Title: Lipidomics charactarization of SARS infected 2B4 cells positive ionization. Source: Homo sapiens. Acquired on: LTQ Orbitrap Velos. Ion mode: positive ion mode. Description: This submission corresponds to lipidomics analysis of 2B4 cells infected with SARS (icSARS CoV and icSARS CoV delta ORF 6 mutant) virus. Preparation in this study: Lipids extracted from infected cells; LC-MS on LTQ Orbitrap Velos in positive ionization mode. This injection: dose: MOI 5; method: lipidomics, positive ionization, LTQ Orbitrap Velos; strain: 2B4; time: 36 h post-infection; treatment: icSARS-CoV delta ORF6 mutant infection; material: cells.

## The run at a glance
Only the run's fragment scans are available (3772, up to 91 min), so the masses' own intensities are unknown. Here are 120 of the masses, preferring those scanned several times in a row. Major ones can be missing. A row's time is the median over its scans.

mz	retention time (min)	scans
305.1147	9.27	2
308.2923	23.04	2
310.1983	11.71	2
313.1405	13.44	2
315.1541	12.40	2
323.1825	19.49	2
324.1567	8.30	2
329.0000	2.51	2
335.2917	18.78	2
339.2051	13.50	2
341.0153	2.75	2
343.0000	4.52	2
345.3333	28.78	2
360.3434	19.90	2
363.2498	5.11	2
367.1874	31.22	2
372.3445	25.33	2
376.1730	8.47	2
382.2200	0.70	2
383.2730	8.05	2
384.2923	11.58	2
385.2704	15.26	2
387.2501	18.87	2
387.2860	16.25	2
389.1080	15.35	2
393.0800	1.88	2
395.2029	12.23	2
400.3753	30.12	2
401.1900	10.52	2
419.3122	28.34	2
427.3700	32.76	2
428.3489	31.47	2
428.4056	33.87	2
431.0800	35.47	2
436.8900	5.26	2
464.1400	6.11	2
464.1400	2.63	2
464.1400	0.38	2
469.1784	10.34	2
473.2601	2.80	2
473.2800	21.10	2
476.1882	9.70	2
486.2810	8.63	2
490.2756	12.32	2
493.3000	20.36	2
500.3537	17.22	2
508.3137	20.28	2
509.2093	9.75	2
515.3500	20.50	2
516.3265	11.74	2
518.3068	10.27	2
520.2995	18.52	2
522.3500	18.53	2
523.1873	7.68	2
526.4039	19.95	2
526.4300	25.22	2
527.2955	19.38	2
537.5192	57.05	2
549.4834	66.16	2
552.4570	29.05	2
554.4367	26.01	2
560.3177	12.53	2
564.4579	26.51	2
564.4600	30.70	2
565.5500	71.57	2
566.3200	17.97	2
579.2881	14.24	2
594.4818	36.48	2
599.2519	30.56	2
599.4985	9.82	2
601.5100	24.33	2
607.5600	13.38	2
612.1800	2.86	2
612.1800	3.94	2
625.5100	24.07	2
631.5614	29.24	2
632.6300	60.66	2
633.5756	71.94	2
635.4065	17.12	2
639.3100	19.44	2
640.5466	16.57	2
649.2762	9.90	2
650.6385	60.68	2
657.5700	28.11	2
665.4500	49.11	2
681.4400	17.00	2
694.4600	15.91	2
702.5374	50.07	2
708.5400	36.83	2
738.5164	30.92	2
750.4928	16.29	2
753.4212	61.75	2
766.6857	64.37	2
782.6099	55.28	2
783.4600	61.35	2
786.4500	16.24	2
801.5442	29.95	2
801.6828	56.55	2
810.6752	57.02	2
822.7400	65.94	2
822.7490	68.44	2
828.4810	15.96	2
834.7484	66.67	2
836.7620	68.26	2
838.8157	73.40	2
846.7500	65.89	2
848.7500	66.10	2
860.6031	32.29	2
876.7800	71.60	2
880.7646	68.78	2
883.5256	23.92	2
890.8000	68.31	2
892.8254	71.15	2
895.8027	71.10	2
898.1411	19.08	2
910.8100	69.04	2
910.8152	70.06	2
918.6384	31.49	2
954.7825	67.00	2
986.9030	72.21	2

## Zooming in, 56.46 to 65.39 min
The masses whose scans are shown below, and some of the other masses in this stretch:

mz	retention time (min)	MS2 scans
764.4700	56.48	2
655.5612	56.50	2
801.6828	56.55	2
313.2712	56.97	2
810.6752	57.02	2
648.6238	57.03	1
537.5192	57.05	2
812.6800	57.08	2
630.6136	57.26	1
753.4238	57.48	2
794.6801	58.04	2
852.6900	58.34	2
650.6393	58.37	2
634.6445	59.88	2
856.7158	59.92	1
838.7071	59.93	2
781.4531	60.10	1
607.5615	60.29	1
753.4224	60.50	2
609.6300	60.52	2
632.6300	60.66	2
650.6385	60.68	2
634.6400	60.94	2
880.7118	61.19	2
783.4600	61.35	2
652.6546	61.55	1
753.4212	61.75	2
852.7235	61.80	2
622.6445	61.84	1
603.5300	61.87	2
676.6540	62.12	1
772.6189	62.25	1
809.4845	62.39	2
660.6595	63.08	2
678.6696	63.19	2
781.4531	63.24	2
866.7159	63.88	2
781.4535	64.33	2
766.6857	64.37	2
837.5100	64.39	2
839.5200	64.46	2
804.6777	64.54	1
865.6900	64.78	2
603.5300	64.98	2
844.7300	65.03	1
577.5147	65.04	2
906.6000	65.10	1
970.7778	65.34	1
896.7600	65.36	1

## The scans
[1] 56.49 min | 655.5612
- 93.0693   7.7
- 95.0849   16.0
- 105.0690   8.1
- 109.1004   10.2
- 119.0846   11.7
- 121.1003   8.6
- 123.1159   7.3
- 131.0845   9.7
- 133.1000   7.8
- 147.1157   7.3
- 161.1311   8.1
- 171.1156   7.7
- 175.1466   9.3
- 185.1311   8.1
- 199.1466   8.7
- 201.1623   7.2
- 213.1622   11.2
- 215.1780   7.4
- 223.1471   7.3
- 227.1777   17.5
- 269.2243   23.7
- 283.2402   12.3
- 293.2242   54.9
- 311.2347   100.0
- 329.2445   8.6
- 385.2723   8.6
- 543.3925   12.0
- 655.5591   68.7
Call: Ion formula C43H75O4+; adduct and structure open. (p = 0.99). Likely class: Glycerolipids.
Assigned peaks:
- 93.0693 = C7H9+
- 95.0849 = C7H11+
- 105.0690 = C8H9+
- 109.1004 = C8H13+
- 119.0846 = C9H11+
- 121.1003 = C9H13+
- 123.1159 = C9H15+
- 131.0845 = C10H11+
- 133.1000 = C10H13+
- 147.1157 = C11H15+
- 161.1311 = C12H17+
- 171.1156 = C13H15+
- 175.1466 = C13H19+
- 185.1311 = C14H17+
- 199.1466 = C15H19+
- 201.1623 = C15H21+
- 213.1622 = C16H21+
- 215.1780 = C16H23+
- 223.1471 = C17H19+
- 227.1777 = C17H23+
- 269.2243 = C20H29+
- 283.2402 = C21H31+
- 293.2242 = C22H29+
- 311.2347 = C22H31O+
- 329.2445 = C22H33O2+
- 655.5591 = C43H75O4+ (precursor)

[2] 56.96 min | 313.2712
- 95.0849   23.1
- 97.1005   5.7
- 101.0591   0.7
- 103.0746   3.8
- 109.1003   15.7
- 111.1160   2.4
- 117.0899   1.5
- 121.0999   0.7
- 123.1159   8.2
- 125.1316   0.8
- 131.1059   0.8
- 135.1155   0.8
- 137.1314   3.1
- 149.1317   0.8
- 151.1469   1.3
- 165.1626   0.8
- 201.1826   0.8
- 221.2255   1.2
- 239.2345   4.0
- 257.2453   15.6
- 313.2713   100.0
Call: Ion formula C19H37O3+; adduct and structure open. (p = 1.00). Likely class: Glycerolipids.
Assigned peaks:
- 95.0849 = C7H11+
- 97.1005 = C7H13+
- 103.0746 = C5H11O2+
- 109.1003 = C8H13+
- 111.1160 = C8H15+
- 117.0899 = C6H13O2+
- 123.1159 = C9H15+
- 137.1314 = C10H17+
- 151.1469 = C11H19+
- 221.2255 = C16H29+ (loss of C3H8O3)
- 239.2345 = C16H31O+ (loss of C3H6O2)
- 257.2453 = C16H33O2+ (loss of C3H4O)
- 313.2713 = C19H37O3+ (precursor)

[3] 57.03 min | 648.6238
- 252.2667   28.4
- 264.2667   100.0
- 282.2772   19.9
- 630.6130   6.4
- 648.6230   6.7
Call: Level 3: Cer 18:1;O2/24:1 | C42H81NO3 | [M+H]+. Double-bond positions are not determined.
Assigned peaks:
- 252.2667 = C17H34N+
- 264.2667 = C18H34N+
- 282.2772 = C18H36NO+
- 630.6130 = C42H80NO2+ (loss of H2O)
- 648.6230 = C42H82NO3+ (precursor)

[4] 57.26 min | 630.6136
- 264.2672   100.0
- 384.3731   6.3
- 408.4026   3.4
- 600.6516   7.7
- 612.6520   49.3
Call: The fragments point to ceramide: Cer 18:1;O2/24:1, C42H81NO3, [M+H-H2O]+.
Assigned peaks:
- 264.2672 = C18H34N+

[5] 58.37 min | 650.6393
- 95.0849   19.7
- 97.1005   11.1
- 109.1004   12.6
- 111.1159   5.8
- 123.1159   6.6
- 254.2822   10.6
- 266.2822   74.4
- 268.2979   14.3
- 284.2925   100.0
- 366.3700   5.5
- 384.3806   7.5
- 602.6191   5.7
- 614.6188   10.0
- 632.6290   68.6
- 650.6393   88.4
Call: Ion formula C42H84NO3+; adduct and structure open. (p = 1.00). Likely class: Sphingolipids.
Assigned peaks:
- 95.0849 = C7H11+
- 97.1005 = C7H13+
- 109.1004 = C8H13+
- 111.1159 = C8H15+
- 123.1159 = C9H15+
- 254.2822 = C17H36N+
- 266.2822 = C18H36N+
- 268.2979 = C18H38N+
- 284.2925 = C18H38NO+
- 366.3700 = C24H48NO+
- 384.3806 = C24H50NO2+
- 602.6191 = C41H80NO+ (loss of CH4O2)
- 614.6188 = C42H80NO+ (loss of 2 H2O)
- 632.6290 = C42H82NO2+ (loss of H2O)
- 650.6393 = C42H84NO3+ (precursor)

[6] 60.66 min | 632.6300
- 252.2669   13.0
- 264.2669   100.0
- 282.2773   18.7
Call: Ion formula C42H82NO2+; adduct and structure open. (p = 1.00). Likely class: Sphingolipids.
Assigned peaks:
- 252.2669 = C17H34N+
- 264.2669 = C18H34N+
- 282.2773 = C18H36NO+

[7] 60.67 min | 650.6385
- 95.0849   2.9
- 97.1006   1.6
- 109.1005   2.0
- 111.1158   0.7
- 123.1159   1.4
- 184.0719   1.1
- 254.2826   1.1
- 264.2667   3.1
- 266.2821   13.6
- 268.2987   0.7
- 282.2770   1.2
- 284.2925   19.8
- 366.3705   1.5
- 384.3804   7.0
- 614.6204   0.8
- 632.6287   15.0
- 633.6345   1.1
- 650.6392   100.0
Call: Ion formula C42H84NO3+; adduct and structure open. (p = 1.00). Likely class: Sphingolipids.
Assigned peaks:
- 95.0849 = C7H11+
- 97.1006 = C7H13+
- 109.1005 = C8H13+
- 123.1159 = C9H15+
- 254.2826 = C17H36N+
- 264.2667 = C18H34N+
- 266.2821 = C18H36N+
- 282.2770 = C18H36NO+
- 284.2925 = C18H38NO+
- 366.3705 = C24H48NO+
- 384.3804 = C24H50NO2+
- 632.6287 = C42H82NO2+ (loss of H2O)
- 650.6392 = C42H84NO3+ (precursor)

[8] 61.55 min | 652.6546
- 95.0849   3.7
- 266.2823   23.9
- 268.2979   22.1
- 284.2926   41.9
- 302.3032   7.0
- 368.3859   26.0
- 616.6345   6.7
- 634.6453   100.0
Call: C42H85NO3, seen as [M+H]+: Cer 42:0;O2. Belongs to ceramide.
Assigned peaks:
- 95.0849 = C7H11+
- 266.2823 = C18H36N+
- 268.2979 = C18H38N+
- 284.2926 = C18H38NO+
- 302.3032 = C18H40NO2+
- 368.3859 = C24H50NO+
- 616.6345 = C42H82NO+ (loss of 2 H2O)
- 634.6453 = C42H84NO2+ (loss of H2O)

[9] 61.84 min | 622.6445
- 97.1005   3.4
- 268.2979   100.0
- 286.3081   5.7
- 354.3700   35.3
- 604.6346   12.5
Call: C41H84NO2+; most likely C41H83NO2 as [M+H]+. No structure assigned. (p = 0.99). Likely class: Fatty Acyls.
Candidates for C41H83NO2 [M+H]+, with the chance of each:
- CCCCCCCCCCCCCCCCCCCCCCC(=O)NC(C)C(O)CCCCCCCCCCCCCCC (in silico): 19%
- none of these: 81%
Assigned peaks:
- 268.2979 = C18H38N+
- 286.3081 = C18H40NO+
- 354.3700 = C23H48NO+
- 604.6346 = C41H82NO+ (loss of H2O)

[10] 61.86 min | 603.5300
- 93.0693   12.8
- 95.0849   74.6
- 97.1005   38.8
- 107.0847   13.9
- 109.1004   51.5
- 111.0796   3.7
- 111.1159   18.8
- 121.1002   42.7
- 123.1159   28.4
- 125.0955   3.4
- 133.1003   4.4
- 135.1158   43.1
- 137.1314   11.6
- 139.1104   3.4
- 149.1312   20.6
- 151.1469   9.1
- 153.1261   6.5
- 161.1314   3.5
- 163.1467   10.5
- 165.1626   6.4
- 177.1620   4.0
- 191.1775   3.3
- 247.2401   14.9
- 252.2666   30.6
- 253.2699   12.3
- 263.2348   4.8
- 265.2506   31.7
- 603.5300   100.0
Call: C39H71O4+; most likely C39H72O5 as [M+H-H2O]+. No structure assigned. (p = 0.95). Likely class: Glycerolipids.
Assigned peaks:
- 93.0693 = C7H9+
- 95.0849 = C7H11+
- 97.1005 = C7H13+
- 107.0847 = C8H11+
- 109.1004 = C8H13+
- 111.0796 = C7H11O+
- 111.1159 = C8H15+
- 121.1002 = C9H13+
- 123.1159 = C9H15+
- 125.0955 = C8H13O+
- 133.1003 = C10H13+
- 135.1158 = C10H15+
- 137.1314 = C10H17+
- 139.1104 = C9H15O+
- 149.1312 = C11H17+
- 151.1469 = C11H19+
- 153.1261 = C10H17O+
- 161.1314 = C12H17+
- 163.1467 = C12H19+
- 165.1626 = C12H21+
- 177.1620 = C13H21+
- 191.1775 = C14H23+
- 247.2401 = C18H31+
- 263.2348 = C18H31O+
- 265.2506 = C18H33O+
- 603.5300 = C39H71O4+ (precursor)

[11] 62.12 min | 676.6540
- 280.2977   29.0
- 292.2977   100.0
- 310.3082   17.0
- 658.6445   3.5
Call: C44H86NO3+; most likely C44H85NO3 as [M+H]+. No structure assigned. (p = 0.99). Likely class: Sphingolipids.
Assigned peaks:
- 280.2977 = C19H38N+
- 292.2977 = C20H38N+
- 310.3082 = C20H40NO+

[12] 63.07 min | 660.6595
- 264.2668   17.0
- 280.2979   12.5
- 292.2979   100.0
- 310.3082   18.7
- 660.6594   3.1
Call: Ion formula C44H86NO2+; adduct and structure open. (p = 1.00). Likely class: Sphingolipids.
Assigned peaks:
- 264.2668 = C18H34N+
- 280.2979 = C19H38N+
- 292.2979 = C20H38N+
- 310.3082 = C20H40NO+
- 660.6594 = C44H86NO2+ (precursor)

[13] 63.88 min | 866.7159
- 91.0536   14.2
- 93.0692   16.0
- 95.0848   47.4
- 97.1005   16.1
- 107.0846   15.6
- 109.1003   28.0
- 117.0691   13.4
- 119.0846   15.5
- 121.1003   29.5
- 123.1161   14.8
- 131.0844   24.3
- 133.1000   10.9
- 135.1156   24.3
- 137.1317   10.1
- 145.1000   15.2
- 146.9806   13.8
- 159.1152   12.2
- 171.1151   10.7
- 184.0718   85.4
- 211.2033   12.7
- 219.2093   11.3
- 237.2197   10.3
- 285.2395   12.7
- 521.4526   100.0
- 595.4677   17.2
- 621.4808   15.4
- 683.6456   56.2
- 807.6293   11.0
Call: triacylglycerol; TG 52:7; C55H92O6; [M+NH4]+. Sum composition; the individual chains are not resolved.
Assigned peaks:
- 91.0536 = C7H7+
- 93.0692 = C7H9+
- 95.0848 = C7H11+
- 97.1005 = C7H13+
- 107.0846 = C8H11+
- 109.1003 = C8H13+
- 117.0691 = C9H9+
- 119.0846 = C9H11+
- 121.1003 = C9H13+
- 123.1161 = C9H15+
- 131.0844 = C10H11+
- 133.1000 = C10H13+
- 135.1156 = C10H15+
- 137.1317 = C10H17+
- 145.1000 = C11H13+
- 159.1152 = C12H15+
- 171.1151 = C13H15+
- 211.2033 = C14H27O+
- 219.2093 = C16H27+
- 237.2197 = C16H29O+
- 285.2395 = C17H33O3+
- 521.4526 = C33H61O4+
- 595.4677 = C39H63O4+
- 683.6456 = C50H83+

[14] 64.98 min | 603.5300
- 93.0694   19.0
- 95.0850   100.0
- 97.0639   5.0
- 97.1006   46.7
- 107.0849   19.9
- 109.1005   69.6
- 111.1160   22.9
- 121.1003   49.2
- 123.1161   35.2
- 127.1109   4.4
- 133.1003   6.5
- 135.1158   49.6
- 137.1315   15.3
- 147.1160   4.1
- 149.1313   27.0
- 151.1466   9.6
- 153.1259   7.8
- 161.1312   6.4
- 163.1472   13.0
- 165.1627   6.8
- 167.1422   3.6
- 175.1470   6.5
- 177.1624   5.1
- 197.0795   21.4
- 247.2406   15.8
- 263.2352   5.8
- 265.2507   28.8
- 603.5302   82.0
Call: C39H71O4+; most likely C39H72O5 as [M+H-H2O]+. No structure assigned. (p = 0.90). Likely class: Glycerolipids.
Assigned peaks:
- 93.0694 = C7H9+
- 95.0850 = C7H11+
- 97.0639 = C6H9O+
- 97.1006 = C7H13+
- 107.0849 = C8H11+
- 109.1005 = C8H13+
- 111.1160 = C8H15+
- 121.1003 = C9H13+
- 123.1161 = C9H15+
- 127.1109 = C8H15O+
- 133.1003 = C10H13+
- 135.1158 = C10H15+
- 137.1315 = C10H17+
- 147.1160 = C11H15+
- 149.1313 = C11H17+
- 151.1466 = C11H19+
- 153.1259 = C10H17O+
- 161.1312 = C12H17+
- 163.1472 = C12H19+
- 165.1627 = C12H21+
- 175.1470 = C13H19+
- 177.1624 = C13H21+
- 197.0795 = C10H13O4+
- 247.2406 = C18H31+
- 263.2352 = C18H31O+
- 265.2507 = C18H33O+
- 603.5302 = C39H71O4+ (precursor)

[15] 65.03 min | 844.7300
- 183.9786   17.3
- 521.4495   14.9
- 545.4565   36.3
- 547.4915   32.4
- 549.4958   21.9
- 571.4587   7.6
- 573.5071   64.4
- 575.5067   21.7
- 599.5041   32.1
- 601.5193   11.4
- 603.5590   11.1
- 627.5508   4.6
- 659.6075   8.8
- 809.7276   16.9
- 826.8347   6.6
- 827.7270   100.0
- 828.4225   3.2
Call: Ion formula probably C53H98NO6+. This scan alone may not settle the call. (p = 0.72).
Assigned peaks:
- 547.4915 = C35H65NO3+•
- 573.5071 = C37H67NO3+•
- 627.5508 = C38H75O6+
- 827.7270 = C53H97NO5+•

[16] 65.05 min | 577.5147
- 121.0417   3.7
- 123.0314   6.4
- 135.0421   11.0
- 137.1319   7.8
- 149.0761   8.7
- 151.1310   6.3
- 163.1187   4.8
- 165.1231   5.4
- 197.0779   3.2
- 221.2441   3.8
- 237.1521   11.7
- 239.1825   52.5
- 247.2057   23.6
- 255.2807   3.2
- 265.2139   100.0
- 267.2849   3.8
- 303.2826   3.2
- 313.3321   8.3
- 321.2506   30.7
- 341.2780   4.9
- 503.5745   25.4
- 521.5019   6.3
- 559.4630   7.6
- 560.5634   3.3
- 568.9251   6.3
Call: Ion formula probably C37H69O4+.

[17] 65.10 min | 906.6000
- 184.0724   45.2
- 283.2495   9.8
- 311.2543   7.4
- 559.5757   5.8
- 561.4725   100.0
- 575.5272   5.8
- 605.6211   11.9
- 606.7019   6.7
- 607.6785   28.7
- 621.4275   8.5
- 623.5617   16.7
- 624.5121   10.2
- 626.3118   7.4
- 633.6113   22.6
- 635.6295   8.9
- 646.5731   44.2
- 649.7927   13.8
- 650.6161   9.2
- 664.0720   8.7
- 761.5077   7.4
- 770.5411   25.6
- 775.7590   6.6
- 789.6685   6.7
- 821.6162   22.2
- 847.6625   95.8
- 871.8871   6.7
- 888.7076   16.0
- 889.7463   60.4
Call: Ion formula probably C47H89NO13P+.

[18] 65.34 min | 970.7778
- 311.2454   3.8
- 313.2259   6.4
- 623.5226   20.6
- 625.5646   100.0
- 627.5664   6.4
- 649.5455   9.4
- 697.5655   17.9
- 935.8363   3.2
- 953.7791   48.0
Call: Ion formula probably C63H104NO6+. This scan alone may not settle the call. (p = 0.84).
Assigned peaks:
- 623.5226 = C41H69NO3+•
- 625.5646 = C46H73+
- 953.7791 = C63H103NO5+•

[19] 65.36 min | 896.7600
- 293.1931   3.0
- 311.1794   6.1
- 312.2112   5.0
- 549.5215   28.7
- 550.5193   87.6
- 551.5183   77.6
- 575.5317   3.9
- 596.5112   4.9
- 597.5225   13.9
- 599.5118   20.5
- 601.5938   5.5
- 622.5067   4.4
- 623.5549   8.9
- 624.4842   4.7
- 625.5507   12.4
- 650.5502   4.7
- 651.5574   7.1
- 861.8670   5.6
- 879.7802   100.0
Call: Ion formula probably C57H102NO6+. This scan alone may not settle the call.

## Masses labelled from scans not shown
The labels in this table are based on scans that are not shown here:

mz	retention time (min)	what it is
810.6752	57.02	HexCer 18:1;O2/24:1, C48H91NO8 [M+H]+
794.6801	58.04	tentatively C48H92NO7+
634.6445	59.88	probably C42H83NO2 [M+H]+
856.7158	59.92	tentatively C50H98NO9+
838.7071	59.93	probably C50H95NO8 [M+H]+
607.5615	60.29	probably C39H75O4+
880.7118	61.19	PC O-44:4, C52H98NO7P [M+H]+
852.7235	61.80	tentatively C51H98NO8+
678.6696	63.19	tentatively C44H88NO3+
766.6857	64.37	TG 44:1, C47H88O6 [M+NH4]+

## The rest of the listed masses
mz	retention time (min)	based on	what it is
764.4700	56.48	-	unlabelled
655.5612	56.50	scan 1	C43H75O4+
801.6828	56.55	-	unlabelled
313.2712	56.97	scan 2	C19H37O3+
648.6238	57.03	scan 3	Cer 18:1;O2/24:1, C42H81NO3 [M+H]+
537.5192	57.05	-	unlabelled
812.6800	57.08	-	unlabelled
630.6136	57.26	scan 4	Cer 18:1;O2/24:1, C42H81NO3 [M+H-H2O]+
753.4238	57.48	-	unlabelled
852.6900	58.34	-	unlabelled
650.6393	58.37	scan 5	C42H84NO3+
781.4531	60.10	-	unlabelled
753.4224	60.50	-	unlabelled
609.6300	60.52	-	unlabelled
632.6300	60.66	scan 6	C42H82NO2+
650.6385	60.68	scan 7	C42H84NO3+
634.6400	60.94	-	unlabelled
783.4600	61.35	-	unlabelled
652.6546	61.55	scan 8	putatively Cer 42:0;O2, C42H85NO3 [M+H]+
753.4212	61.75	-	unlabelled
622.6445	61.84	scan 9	probably C41H83NO2 [M+H]+
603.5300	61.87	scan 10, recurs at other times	probably C39H72O5 [M+H-H2O]+ (perhaps background, or a peak's tail)
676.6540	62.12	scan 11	probably C44H85NO3 [M+H]+
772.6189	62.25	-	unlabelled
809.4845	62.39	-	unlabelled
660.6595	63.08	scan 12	C44H86NO2+
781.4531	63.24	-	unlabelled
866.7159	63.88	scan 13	TG 52:7, C55H92O6 [M+NH4]+
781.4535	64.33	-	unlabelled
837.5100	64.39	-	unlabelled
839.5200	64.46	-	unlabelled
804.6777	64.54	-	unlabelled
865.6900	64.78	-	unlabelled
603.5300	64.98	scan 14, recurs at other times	probably C39H72O5 [M+H-H2O]+ (perhaps background, or a peak's tail)
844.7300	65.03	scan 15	tentatively C53H98NO6+
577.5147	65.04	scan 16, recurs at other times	tentatively C37H69O4+ (perhaps background, or a peak's tail)
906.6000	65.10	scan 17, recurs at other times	tentatively C47H89NO13P+ (perhaps background, or a peak's tail)
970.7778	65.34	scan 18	tentatively C63H104NO6+
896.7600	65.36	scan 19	tentatively C57H102NO6+